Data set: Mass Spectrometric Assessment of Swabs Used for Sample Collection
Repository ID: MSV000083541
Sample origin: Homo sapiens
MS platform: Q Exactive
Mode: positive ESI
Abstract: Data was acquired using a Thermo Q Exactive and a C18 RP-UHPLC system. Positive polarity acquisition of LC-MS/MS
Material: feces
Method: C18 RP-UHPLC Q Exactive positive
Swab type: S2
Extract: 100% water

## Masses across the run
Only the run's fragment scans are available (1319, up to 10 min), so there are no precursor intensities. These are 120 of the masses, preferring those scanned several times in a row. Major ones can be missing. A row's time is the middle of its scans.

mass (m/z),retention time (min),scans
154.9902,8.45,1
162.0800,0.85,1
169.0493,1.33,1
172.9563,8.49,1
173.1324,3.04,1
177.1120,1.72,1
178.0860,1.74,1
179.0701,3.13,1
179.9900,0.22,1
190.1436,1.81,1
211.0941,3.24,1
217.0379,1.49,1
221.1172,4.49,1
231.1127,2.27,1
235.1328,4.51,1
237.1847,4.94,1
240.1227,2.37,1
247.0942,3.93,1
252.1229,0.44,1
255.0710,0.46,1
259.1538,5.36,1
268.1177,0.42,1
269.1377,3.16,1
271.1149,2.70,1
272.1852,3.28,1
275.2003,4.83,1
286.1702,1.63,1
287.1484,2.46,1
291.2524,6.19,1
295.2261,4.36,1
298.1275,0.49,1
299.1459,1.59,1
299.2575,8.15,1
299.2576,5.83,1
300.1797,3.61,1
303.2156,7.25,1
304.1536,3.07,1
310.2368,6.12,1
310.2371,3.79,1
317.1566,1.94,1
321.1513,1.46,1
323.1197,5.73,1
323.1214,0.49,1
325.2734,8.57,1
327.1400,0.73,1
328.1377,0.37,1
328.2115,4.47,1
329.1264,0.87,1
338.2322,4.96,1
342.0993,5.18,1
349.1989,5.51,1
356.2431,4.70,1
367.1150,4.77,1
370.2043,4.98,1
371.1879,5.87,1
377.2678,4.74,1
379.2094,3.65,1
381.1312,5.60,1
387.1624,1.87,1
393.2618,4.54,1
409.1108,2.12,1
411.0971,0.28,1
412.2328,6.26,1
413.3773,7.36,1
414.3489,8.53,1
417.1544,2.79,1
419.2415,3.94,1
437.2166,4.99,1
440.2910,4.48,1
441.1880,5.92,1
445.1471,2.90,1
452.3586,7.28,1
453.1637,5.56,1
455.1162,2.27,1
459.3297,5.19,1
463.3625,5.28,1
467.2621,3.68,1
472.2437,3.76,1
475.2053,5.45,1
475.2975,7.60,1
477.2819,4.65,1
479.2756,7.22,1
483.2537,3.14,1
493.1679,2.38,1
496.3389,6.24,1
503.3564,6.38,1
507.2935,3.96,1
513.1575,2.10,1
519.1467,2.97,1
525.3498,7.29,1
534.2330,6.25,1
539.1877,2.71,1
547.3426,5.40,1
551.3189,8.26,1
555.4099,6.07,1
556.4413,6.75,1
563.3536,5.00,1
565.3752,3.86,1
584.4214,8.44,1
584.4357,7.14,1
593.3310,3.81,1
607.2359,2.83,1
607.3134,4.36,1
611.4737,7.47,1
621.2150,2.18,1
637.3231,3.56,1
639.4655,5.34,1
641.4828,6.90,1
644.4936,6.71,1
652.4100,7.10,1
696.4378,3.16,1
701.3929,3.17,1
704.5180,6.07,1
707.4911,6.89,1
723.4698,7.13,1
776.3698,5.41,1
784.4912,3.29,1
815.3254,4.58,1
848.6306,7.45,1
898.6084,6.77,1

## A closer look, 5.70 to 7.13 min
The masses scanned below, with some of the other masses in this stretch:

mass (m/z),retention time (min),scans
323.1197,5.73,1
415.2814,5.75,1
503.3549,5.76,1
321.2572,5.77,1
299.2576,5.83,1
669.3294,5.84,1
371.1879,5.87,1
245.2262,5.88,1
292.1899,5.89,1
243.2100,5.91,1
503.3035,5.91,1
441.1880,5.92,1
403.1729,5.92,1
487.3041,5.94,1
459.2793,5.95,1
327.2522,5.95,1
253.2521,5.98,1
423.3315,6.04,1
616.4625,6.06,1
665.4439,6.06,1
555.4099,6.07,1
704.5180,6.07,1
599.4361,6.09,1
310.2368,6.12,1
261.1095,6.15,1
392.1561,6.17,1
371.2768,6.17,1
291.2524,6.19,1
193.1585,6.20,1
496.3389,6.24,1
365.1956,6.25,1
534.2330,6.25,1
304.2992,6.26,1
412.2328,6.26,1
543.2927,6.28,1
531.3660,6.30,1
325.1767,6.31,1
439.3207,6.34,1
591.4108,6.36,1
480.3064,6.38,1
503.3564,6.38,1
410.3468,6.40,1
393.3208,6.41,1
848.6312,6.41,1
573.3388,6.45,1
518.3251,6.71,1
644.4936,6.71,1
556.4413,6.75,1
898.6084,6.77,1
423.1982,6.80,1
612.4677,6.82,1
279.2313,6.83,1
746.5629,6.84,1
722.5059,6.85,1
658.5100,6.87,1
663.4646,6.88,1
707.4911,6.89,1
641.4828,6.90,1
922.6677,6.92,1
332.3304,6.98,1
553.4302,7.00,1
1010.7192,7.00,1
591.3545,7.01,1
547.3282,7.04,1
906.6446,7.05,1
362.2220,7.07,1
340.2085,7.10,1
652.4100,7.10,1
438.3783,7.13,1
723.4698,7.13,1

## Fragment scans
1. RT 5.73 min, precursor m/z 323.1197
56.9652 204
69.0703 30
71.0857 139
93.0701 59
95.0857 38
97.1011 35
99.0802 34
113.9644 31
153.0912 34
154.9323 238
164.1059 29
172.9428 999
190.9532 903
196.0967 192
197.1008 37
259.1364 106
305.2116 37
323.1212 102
Fragments with one fitting formula: 93.0701 C7H9+, 71.0857 C5H11+.

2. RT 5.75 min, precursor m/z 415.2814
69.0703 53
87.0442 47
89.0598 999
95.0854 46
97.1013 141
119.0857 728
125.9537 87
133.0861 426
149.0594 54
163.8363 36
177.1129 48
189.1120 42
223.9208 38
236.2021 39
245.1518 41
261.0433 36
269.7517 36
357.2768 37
Fragments with one fitting formula: 133.0861 C6H13O3+, 119.0857 C9H11+, 97.1013 C7H13+, 89.0598 C4H9O2+, 69.0703 C5H9+. Possible markers: 133.0861 (polyethylene glycol unit), 89.0598 (polyethylene glycol unit).

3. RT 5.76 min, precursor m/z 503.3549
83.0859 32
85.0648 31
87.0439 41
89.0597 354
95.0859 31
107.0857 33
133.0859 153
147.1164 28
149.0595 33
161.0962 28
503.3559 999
Fragments with one fitting formula: 147.1164 C11H15+, 133.0859 C6H13O3+, 107.0857 C8H11+, 95.0859 C7H11+, 89.0597 C4H9O2+, 87.0439 C4H7O2+, 85.0648 C5H9O+, 83.0859 C6H11+. Possible markers: 133.0859 (polyethylene glycol unit), 89.0597 (polyethylene glycol unit). Ranked ion formulas (unconfirmed): C25H52NaO8+, score 0.25; C27H51O8+, score 0.17.

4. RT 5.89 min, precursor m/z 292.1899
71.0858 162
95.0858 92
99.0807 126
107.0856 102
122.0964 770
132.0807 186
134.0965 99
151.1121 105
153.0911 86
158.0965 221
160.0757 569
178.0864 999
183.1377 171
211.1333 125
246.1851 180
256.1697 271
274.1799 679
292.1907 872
Likely formula C17H25NO3 ([M+H]+, ion C17H26NO3+).
Peaks:
- 71.0858 = C5H11+
- 95.0858 = C7H11+
- 99.0807 = C6H11O+
- 107.0856 = C8H11+
- 122.0964 = C8H12N+
- 132.0807 = C9H10N+
- 134.0965 = C9H12N+
- 151.1121 = C10H15O+
- 153.0911 = C9H13O2+
- 158.0965 = C11H12N+
- 160.0757 = C10H10NO+
- 178.0864 = C10H12NO2+
- 183.1377 = C11H19O2+
- 211.1333 = C12H19O3+ loss of C5H7N
- 246.1851 = C16H24NO+ loss of CH2O2
- 256.1697 = C17H22NO+ loss of 2 H2O
- 274.1799 = C17H24NO2+ loss of H2O
- 292.1907 = precursor

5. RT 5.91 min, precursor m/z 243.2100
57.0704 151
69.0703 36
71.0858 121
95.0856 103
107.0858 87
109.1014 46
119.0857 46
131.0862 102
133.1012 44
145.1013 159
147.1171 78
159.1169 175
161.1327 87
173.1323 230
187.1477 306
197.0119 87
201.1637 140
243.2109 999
Composition C18H27+; not identified further.
Ranked candidates for C18H28O [M+H-H2O]+:
- CCC=CCC=CCC=CC=CC(O)CC=CCC (in silico) (4%)
- CCC=CCC=CC=CC(O)CC=CCC=CCC (in silico) (3%)
- CCC=CCC=CCC=CCC=CC=CC(O)CC (in silico) (3%)
- none of these (90%)
Peaks:
- 57.0704 = C4H9+
- 69.0703 = C5H9+
- 71.0858 = C5H11+
- 95.0856 = C7H11+
- 107.0858 = C8H11+
- 109.1014 = C8H13+
- 119.0857 = C9H11+
- 131.0862 = C10H11+
- 133.1012 = C10H13+
- 145.1013 = C11H13+ loss of C7H14
- 147.1171 = C11H15+ loss of C7H12
- 159.1169 = C12H15+ loss of C6H12
- 161.1327 = C12H17+ loss of C6H10
- 173.1323 = C13H17+ loss of C5H10
- 187.1477 = C14H19+ loss of C4H8
- 201.1637 = C15H21+ loss of C3H6
- 243.2109 = precursor

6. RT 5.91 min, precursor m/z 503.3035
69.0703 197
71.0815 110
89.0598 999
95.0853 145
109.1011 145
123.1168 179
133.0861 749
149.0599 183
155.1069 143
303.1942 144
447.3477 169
Fragments with one fitting formula: 155.1069 C9H15O2+, 133.0861 C6H13O3+, 123.1168 C9H15+, 109.1011 C8H13+, 95.0853 C7H11+, 89.0598 C4H9O2+, 69.0703 C5H9+. Possible markers: 133.0861 (polyethylene glycol unit), 89.0598 (polyethylene glycol unit). Ranked ion formulas (unconfirmed): C22H47O12+, score 0.15.

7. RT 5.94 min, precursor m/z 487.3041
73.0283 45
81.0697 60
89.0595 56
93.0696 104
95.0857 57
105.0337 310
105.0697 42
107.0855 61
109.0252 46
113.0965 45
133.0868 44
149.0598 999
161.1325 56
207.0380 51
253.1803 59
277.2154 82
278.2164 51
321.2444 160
Tentative composition C29H43O6+.
Peaks:
- 73.0283 = C3H5O2+
- 81.0697 = C6H9+
- 93.0696 = C7H9+
- 95.0857 = C7H11+
- 105.0337 = C7H5O+
- 105.0697 = C8H9+
- 107.0855 = C8H11+
- 113.0965 = C7H13O+
- 149.0598 = C9H9O2+
- 161.1325 = C12H17+
- 253.1803 = C15H25O3+
- 277.2154 = C18H29O2+

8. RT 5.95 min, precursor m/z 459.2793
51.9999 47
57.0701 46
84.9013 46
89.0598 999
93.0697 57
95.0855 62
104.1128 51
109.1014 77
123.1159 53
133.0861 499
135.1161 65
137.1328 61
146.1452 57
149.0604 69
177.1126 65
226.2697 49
[M+H]+ of C20H42O11; probably decaethylene glycol, OCCOCCOCCOCCOCCOCCOCCOCCOCCOCCO or a near isomer.
Ranked candidates for C20H42O11 [M+H]+:
- decaethylene glycol, OCCOCCOCCOCCOCCOCCOCCOCCOCCOCCO (43%)
- none of these (57%)
Peaks:
- 57.0701 = C4H9+
- 89.0598 = C4H9O2+
- 93.0697 = C7H9+
- 95.0855 = C7H11+
- 109.1014 = C8H13+
- 123.1159 = C9H15+
- 133.0861 = C6H13O3+
- 135.1161 = C10H15+
- 137.1328 = C10H17+
- 149.0604 = C9H9O2+
- 177.1126 = C8H17O4+

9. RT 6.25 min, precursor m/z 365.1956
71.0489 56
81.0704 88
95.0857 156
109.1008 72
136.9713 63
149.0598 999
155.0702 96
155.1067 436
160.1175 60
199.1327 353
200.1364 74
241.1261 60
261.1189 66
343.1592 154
Likely formula C20H28O6 ([M+H]+, ion C20H29O6+).
Peaks:
- 71.0489 = C4H7O+
- 81.0704 = C6H9+
- 95.0857 = C7H11+
- 109.1008 = C8H13+
- 149.0598 = C9H9O2+
- 155.0702 = C8H11O3+
- 155.1067 = C9H15O2+
- 199.1327 = C11H19O3+

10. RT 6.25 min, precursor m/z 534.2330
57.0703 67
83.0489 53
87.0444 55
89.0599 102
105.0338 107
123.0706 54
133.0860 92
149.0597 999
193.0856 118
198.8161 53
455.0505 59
Likely formula C27H32O10 ([M+NH4]+, ion C27H36NO10+).
Ranked candidates for C27H32O10 [M+NH4]+:
- O=C(CCCC(=O)OCCOCCOC(=O)c1ccccc1)OCCOCCOC(=O)c1ccccc1 (in silico) (17%)
- CC(CC(=O)OCCOCCOC(=O)c1ccccc1)C(=O)OCCOCCOC(=O)c1ccccc1 (in silico) (3%)
- none of these (80%)
Peaks:
- 57.0703 = C4H9+
- 83.0489 = C5H7O+
- 87.0444 = C4H7O2+
- 89.0599 = C4H9O2+
- 105.0338 = C7H5O+
- 133.0860 = C6H13O3+
- 149.0597 = C9H9O2+
- 193.0856 = C11H13O3+

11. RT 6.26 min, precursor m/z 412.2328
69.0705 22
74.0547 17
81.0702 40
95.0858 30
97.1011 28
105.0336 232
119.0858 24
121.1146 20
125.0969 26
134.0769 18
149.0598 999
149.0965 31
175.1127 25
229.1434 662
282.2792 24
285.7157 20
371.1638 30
Likely formula C21H30O7 ([M+NH4]+, ion C21H34NO7+). Likely class: Benzene and substituted derivatives.
Ranked candidates for C21H30O7 [M+NH4]+:
- O=C(O)CCCCCCCCC(=O)OCCOCCOC(=O)c1ccccc1 (in silico) (12%)
- none of these (88%)
Peaks:
- 81.0702 = C6H9+
- 105.0336 = C7H5O+
- 149.0598 = C9H9O2+
- 229.1434 = C12H21O4+

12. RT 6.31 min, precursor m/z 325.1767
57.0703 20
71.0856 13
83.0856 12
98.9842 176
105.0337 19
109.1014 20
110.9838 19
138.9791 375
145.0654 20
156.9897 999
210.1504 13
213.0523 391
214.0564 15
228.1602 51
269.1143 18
Likely formula C14H29O6P ([M+H]+, ion C14H30O6P+).
Peaks:
- 98.9842 = H4O4P+
- 138.9791 = C2H4O5P+
- 156.9897 = C2H6O6P+
- 213.0523 = C6H14O6P+

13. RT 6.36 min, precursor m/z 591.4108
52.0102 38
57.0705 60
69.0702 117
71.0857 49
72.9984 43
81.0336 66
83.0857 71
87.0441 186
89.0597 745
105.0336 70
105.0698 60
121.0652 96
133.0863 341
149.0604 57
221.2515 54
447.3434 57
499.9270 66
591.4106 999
Ranked ion formulas (unconfirmed): C31H59O10+, score 0.55. The first would be C31H58O10 as [M+H]+. Under C31H59O10+: peaks explained: 149.0604 C9H9O2+, 133.0863 C6H13O3+, 121.0652 C8H9O+, 105.0698 C8H9+, 105.0336 C7H5O+, 89.0597 C4H9O2+, 87.0441 C4H7O2+, 83.0857 C6H11+, 81.0336 C5H5O+, 71.0857 C5H11+, 69.0702 C5H9+, 57.0705 C4H9+.

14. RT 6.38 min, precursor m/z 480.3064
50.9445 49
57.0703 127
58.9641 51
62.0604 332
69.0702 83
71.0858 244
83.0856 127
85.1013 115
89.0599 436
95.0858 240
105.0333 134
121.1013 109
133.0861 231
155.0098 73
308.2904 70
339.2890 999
[M+H]+ of LPE 18:1, C23H46NO7P (rule-based lipid annotation).
Peaks:
- 57.0703 = C4H9+
- 62.0604 = C2H8NO+
- 69.0702 = C5H9+
- 71.0858 = C5H11+
- 83.0856 = C6H11+
- 85.1013 = C6H13+
- 89.0599 = C4H9O2+
- 95.0858 = C7H11+
- 105.0333 = C7H5O+
- 121.1013 = C9H13+
- 133.0861 = C6H13O3+
- 155.0098 = C3H8O5P+
- 339.2890 = C21H39O3+

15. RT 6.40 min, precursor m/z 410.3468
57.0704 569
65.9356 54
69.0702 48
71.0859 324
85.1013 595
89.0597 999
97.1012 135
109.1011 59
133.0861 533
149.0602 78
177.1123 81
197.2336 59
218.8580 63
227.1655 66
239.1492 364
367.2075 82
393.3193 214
[M+NH4]+ of C21H44O6; a weak lead is 2-[2-[2-[2-(2-undecoxyethoxy)ethoxy]ethoxy]ethoxy]ethanol, CCCCCCCCCCCOCCOCCOCCOCCOCCO or something close to it.
Peaks:
- 57.0704 = C4H9+
- 69.0702 = C5H9+
- 71.0859 = C5H11+
- 85.1013 = C6H13+
- 97.1012 = C7H13+
- 109.1011 = C8H13+
- 239.1492 = C10H23O6+

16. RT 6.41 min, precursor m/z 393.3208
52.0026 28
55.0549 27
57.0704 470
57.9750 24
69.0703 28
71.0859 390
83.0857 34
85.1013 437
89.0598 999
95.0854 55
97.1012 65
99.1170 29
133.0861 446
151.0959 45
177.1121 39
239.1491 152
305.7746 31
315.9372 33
Elutes with scan 15, and together they fit one molecule, C21H44O6, as [M+NH4]+ there and [M+H]+ here. The ion is then C21H45O6+.
Peaks:
- 57.0704 = C4H9+
- 71.0859 = C5H11+
- 85.1013 = C6H13+
- 95.0854 = C7H11+
- 97.1012 = C7H13+
- 151.0959 = C6H15O4+
- 239.1491 = C10H23O6+

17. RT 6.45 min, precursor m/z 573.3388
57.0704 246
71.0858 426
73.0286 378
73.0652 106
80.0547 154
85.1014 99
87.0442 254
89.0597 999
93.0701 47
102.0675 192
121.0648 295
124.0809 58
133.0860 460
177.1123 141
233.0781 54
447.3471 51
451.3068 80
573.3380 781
Fragments with one fitting formula: 133.0860 C6H13O3+, 121.0648 C8H9O+, 89.0597 C4H9O2+, 87.0442 C4H7O2+, 85.1014 C6H13+, 73.0652 C4H9O+, 73.0286 C3H5O2+, 71.0858 C5H11+, 57.0704 C4H9+. Possible markers: 133.0860 (polyethylene glycol unit), 89.0597 (polyethylene glycol unit). Ranked ion formulas (unconfirmed): C31H50NaO8+, score 0.23; C33H49O8+, score 0.09; C28H49N2O10+, score 0.08.

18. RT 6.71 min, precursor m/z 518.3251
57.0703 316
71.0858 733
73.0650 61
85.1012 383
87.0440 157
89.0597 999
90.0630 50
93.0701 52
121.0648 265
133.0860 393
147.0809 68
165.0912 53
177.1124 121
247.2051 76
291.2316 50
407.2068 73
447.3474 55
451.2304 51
Fragments with one fitting formula: 133.0860 C6H13O3+, 121.0648 C8H9O+, 93.0701 C7H9+, 89.0597 C4H9O2+, 87.0440 C4H7O2+, 85.1012 C6H13+, 73.0650 C4H9O+, 71.0858 C5H11+, 57.0703 C4H9+. Possible markers: 133.0860 (polyethylene glycol unit), 89.0597 (polyethylene glycol unit). Ranked ion formulas (unconfirmed): C26H49NO7P+, score 0.13.

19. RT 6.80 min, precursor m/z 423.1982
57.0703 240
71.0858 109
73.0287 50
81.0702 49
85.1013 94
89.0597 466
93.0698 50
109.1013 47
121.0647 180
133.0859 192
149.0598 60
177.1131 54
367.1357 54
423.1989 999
Likely formula C20H32O8 ([M+Na]+, ion C20H32NaO8+). Another ion of the same compound would help confirm this.
Peaks:
- 57.0703 = C4H9+
- 71.0858 = C5H11+
- 73.0287 = C3H5O2+
- 81.0702 = C6H9+
- 85.1013 = C6H13+
- 89.0597 = C4H9O2+
- 93.0698 = C7H9+
- 109.1013 = C8H13+
- 121.0647 = C8H9O+
- 133.0859 = C6H13O3+
- 149.0598 = C9H9O2+
- 177.1131 = C8H17O4+
- 367.1357 = C16H24NaO8+ loss of C4H8
- 423.1989 = precursor

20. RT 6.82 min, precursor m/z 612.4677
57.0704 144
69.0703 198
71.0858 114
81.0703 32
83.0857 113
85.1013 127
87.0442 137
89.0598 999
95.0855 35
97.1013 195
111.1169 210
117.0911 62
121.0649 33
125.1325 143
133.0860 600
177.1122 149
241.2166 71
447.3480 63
Level 3: related to the [M+NH4]+ ion of Polidocanol, CCCCCCCCCCCCOCCOCCOCCOCCOCCOCCOCCOCCOCCO, with +C (+12.0000 Da). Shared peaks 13, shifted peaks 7. So [M+NH4]+ of C31H62O10. Treat the relationship as a lead only.
Peaks:
- 57.0704 = C4H9+
- 69.0703 = C5H9+
- 71.0858 = C5H11+
- 81.0703 = C6H9+
- 83.0857 = C6H11+
- 85.1013 = C6H13+
- 87.0442 = C4H7O2+
- 89.0598 = C4H9O2+
- 95.0855 = C7H11+
- 97.1013 = C7H13+
- 111.1169 = C8H15+
- 117.0911 = C6H13O2+
- 125.1325 = C9H17+
- 133.0860 = C6H13O3+
- 177.1122 = C8H17O4+

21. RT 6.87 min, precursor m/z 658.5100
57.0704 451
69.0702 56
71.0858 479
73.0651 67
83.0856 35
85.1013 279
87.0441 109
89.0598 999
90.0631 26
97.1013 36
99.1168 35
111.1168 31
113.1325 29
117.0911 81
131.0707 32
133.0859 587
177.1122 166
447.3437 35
[M+NH4]+ of C33H68O11; a weak lead is C13-Alcohol-10-ethoxylate, CCCCCCCCCCCCCOCCOCCOCCOCCOCCOCCOCCOCCOCCOCCO or something close to it. Likely class: Organooxygen compounds.
Ranked candidates for C33H68O11 [M+NH4]+:
- C13-Alcohol-10-ethoxylate, CCCCCCCCCCCCCOCCOCCOCCOCCOCCOCCOCCOCCOCCOCCO (38%)
- CC(C)CCCCCCCCCCOCCOCCOCCOCCOCCOCCOCCOCCOCCOCCO (4%)
- none of these (58%)
Peaks:
- 57.0704 = C4H9+
- 69.0702 = C5H9+
- 71.0858 = C5H11+
- 73.0651 = C4H9O+
- 85.1013 = C6H13+
- 87.0441 = C4H7O2+
- 89.0598 = C4H9O2+
- 117.0911 = C6H13O2+
- 133.0859 = C6H13O3+
- 177.1122 = C8H17O4+

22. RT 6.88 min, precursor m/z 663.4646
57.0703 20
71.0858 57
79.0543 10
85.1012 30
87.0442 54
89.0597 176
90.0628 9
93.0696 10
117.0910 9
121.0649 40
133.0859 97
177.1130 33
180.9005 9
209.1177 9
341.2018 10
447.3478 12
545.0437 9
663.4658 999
Appears at about the same time as scan 21, and together they fit one molecule, C33H68O11, as [M+NH4]+ there and [M+Na]+ here. That would make the ion C33H68NaO11+.
Peaks:
- 57.0703 = C4H9+
- 71.0858 = C5H11+
- 79.0543 = C6H7+
- 85.1012 = C6H13+
- 87.0442 = C4H7O2+
- 89.0597 = C4H9O2+
- 93.0696 = C7H9+
- 117.0910 = C6H13O2+
- 121.0649 = C8H9O+
- 133.0859 = C6H13O3+
- 177.1130 = C8H17O4+
- 209.1177 = C12H17O3+
- 663.4658 = precursor

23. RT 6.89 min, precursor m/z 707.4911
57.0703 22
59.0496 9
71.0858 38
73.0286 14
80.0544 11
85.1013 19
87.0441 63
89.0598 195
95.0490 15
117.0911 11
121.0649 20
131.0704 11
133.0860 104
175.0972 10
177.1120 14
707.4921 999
Likely formula C35H72O12 ([M+Na]+, ion C35H72NaO12+). Another ion of the same compound would help confirm this.
Peaks:
- 57.0703 = C4H9+
- 59.0496 = C3H7O+
- 71.0858 = C5H11+
- 73.0286 = C3H5O2+
- 85.1013 = C6H13+
- 87.0441 = C4H7O2+
- 89.0598 = C4H9O2+
- 95.0490 = C6H7O+
- 117.0911 = C6H13O2+
- 121.0649 = C8H9O+
- 131.0704 = C6H11O3+
- 133.0860 = C6H13O3+
- 175.0972 = C8H15O4+
- 177.1120 = C8H17O4+
- 707.4921 = precursor

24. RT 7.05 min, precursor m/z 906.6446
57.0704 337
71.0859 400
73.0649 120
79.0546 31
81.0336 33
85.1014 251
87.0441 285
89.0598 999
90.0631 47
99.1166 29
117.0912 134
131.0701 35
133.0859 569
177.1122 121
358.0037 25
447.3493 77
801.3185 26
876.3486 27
Fragments with one fitting formula: 133.0859 C6H13O3+, 117.0912 C6H13O2+, 89.0598 C4H9O2+, 87.0441 C4H7O2+, 85.1014 C6H13+, 73.0649 C4H9O+, 71.0859 C5H11+, 57.0704 C4H9+. Possible markers: 133.0859 (polyethylene glycol unit), 89.0598 (polyethylene glycol unit).

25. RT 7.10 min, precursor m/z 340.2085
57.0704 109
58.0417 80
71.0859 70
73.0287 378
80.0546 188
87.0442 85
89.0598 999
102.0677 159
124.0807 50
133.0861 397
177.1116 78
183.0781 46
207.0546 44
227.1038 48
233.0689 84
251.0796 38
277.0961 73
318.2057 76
Fragments with one fitting formula: 133.0861 C6H13O3+, 89.0598 C4H9O2+, 87.0442 C4H7O2+, 73.0287 C3H5O2+, 71.0859 C5H11+, 57.0704 C4H9+. Possible markers: 133.0861 (polyethylene glycol unit), 89.0598 (polyethylene glycol unit).

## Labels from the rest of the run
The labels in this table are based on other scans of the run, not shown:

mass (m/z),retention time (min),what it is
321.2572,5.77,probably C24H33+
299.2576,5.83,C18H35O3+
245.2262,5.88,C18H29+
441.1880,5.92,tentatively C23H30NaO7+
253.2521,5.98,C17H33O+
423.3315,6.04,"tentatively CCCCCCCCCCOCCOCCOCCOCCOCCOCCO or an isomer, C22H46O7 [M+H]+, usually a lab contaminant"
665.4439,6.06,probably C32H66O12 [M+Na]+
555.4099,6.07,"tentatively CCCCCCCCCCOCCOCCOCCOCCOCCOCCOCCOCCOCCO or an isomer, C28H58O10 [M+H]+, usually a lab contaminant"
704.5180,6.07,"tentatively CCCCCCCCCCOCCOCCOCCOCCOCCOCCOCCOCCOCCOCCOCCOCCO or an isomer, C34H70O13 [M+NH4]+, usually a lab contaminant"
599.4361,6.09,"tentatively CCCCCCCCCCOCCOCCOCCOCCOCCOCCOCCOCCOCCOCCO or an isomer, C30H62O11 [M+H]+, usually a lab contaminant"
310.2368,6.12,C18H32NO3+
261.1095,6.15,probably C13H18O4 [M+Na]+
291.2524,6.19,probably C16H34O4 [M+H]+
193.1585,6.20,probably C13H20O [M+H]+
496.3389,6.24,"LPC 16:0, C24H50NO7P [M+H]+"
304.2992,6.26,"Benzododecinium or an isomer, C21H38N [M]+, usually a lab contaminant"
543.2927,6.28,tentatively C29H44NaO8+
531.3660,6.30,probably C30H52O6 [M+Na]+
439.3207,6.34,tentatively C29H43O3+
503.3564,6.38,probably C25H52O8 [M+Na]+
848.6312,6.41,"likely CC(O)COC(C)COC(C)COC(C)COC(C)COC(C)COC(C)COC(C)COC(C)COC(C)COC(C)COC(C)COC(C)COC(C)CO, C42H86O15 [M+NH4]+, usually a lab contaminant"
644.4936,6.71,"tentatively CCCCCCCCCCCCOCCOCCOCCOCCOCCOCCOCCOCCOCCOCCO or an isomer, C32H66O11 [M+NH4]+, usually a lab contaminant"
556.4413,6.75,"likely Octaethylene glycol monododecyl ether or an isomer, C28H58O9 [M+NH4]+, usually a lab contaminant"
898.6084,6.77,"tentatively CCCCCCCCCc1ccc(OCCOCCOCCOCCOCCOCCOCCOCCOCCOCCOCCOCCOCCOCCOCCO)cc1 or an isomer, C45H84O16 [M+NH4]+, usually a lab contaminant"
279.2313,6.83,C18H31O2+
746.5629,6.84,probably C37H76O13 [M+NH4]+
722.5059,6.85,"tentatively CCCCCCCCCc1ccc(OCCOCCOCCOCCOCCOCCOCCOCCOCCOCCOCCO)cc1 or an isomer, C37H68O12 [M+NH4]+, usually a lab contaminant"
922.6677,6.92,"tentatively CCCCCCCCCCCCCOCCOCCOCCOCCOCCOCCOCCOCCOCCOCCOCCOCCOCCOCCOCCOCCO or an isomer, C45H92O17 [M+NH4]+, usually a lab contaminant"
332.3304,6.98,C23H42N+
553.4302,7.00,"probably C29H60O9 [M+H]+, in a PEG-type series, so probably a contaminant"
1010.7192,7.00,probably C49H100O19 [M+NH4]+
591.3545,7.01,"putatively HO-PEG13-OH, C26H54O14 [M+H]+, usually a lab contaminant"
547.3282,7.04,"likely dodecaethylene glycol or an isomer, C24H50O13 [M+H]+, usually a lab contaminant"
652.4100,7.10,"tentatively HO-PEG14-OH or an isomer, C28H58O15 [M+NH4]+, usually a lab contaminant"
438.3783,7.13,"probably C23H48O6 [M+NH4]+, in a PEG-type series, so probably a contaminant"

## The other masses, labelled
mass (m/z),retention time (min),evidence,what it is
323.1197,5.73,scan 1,unknown
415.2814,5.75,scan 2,unknown
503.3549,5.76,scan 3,unknown
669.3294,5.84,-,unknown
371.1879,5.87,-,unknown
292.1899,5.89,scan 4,probably C17H25NO3 [M+H]+
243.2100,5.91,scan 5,C18H27+
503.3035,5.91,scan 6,unknown
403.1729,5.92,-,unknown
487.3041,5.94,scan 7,tentatively C29H43O6+
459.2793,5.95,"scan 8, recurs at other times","likely decaethylene glycol or an isomer, C20H42O11 [M+H]+, usually a lab contaminant (perhaps background, or a peak's tail)"
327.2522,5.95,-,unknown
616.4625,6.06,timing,"probably [M+NH4]+ of the molecule that gives 599.4361 (tentatively CCCCCCCCCCOCCOCCOCCOCCOCCOCCOCCOCCOCCOCCO or an isomer), usually a lab contaminant"
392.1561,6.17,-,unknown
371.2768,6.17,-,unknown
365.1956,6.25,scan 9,probably C20H28O6 [M+H]+
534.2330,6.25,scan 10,probably C27H32O10 [M+NH4]+
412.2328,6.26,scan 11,probably C21H30O7 [M+NH4]+
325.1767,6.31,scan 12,probably C14H29O6P [M+H]+
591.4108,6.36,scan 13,unknown
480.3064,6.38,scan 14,"LPE 18:1, C23H46NO7P [M+H]+"
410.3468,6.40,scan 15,"tentatively 2-[2-[2-[2-(2-undecoxyethoxy)ethoxy]ethoxy]ethoxy]ethanol or an isomer, C21H44O6 [M+NH4]+, usually a lab contaminant"
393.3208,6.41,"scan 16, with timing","probably [M+H]+ of the molecule that gives 410.3468 (C21H44O6), usually a lab contaminant"
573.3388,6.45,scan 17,unknown
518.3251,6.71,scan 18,unknown
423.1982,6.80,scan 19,probably C20H32O8 [M+Na]+
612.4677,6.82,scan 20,probably C31H62O10 [M+NH4]+
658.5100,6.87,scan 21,"tentatively C13-Alcohol-10-ethoxylate or an isomer, C33H68O11 [M+NH4]+, usually a lab contaminant"
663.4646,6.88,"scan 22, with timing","probably [M+Na]+ of the molecule that gives 658.5100 (tentatively C13-Alcohol-10-ethoxylate or an isomer), usually a lab contaminant"
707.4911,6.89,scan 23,probably C35H72O12 [M+Na]+
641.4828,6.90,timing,"probably [M+H]+ of the molecule that gives 658.5100 (tentatively C13-Alcohol-10-ethoxylate or an isomer), usually a lab contaminant"
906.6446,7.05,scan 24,unknown
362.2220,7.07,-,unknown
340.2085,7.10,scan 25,unknown
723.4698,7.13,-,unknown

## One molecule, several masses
- At 6.09 min, 2 masses probably come from one molecule, tentatively CCCCCCCCCCOCCOCCOCCOCCOCCOCCOCCOCCOCCOCCO or an isomer (C30H62O11), usually a lab contaminant: 599.4361 [M+H]+ and 616.4625 [M+NH4]+.
- At 6.40 min, 2 masses probably come from one molecule, tentatively 2-[2-[2-[2-(2-undecoxyethoxy)ethoxy]ethoxy]ethoxy]ethanol or an isomer (C21H44O6), usually a lab contaminant: 410.3468 [M+NH4]+ and 393.3208 [M+H]+.
- At 6.87 min, 3 masses probably come from one molecule, tentatively C13-Alcohol-10-ethoxylate or an isomer (C33H68O11), usually a lab contaminant: 658.5100 [M+NH4]+, 641.4828 [M+H]+ and 663.4646 [M+Na]+.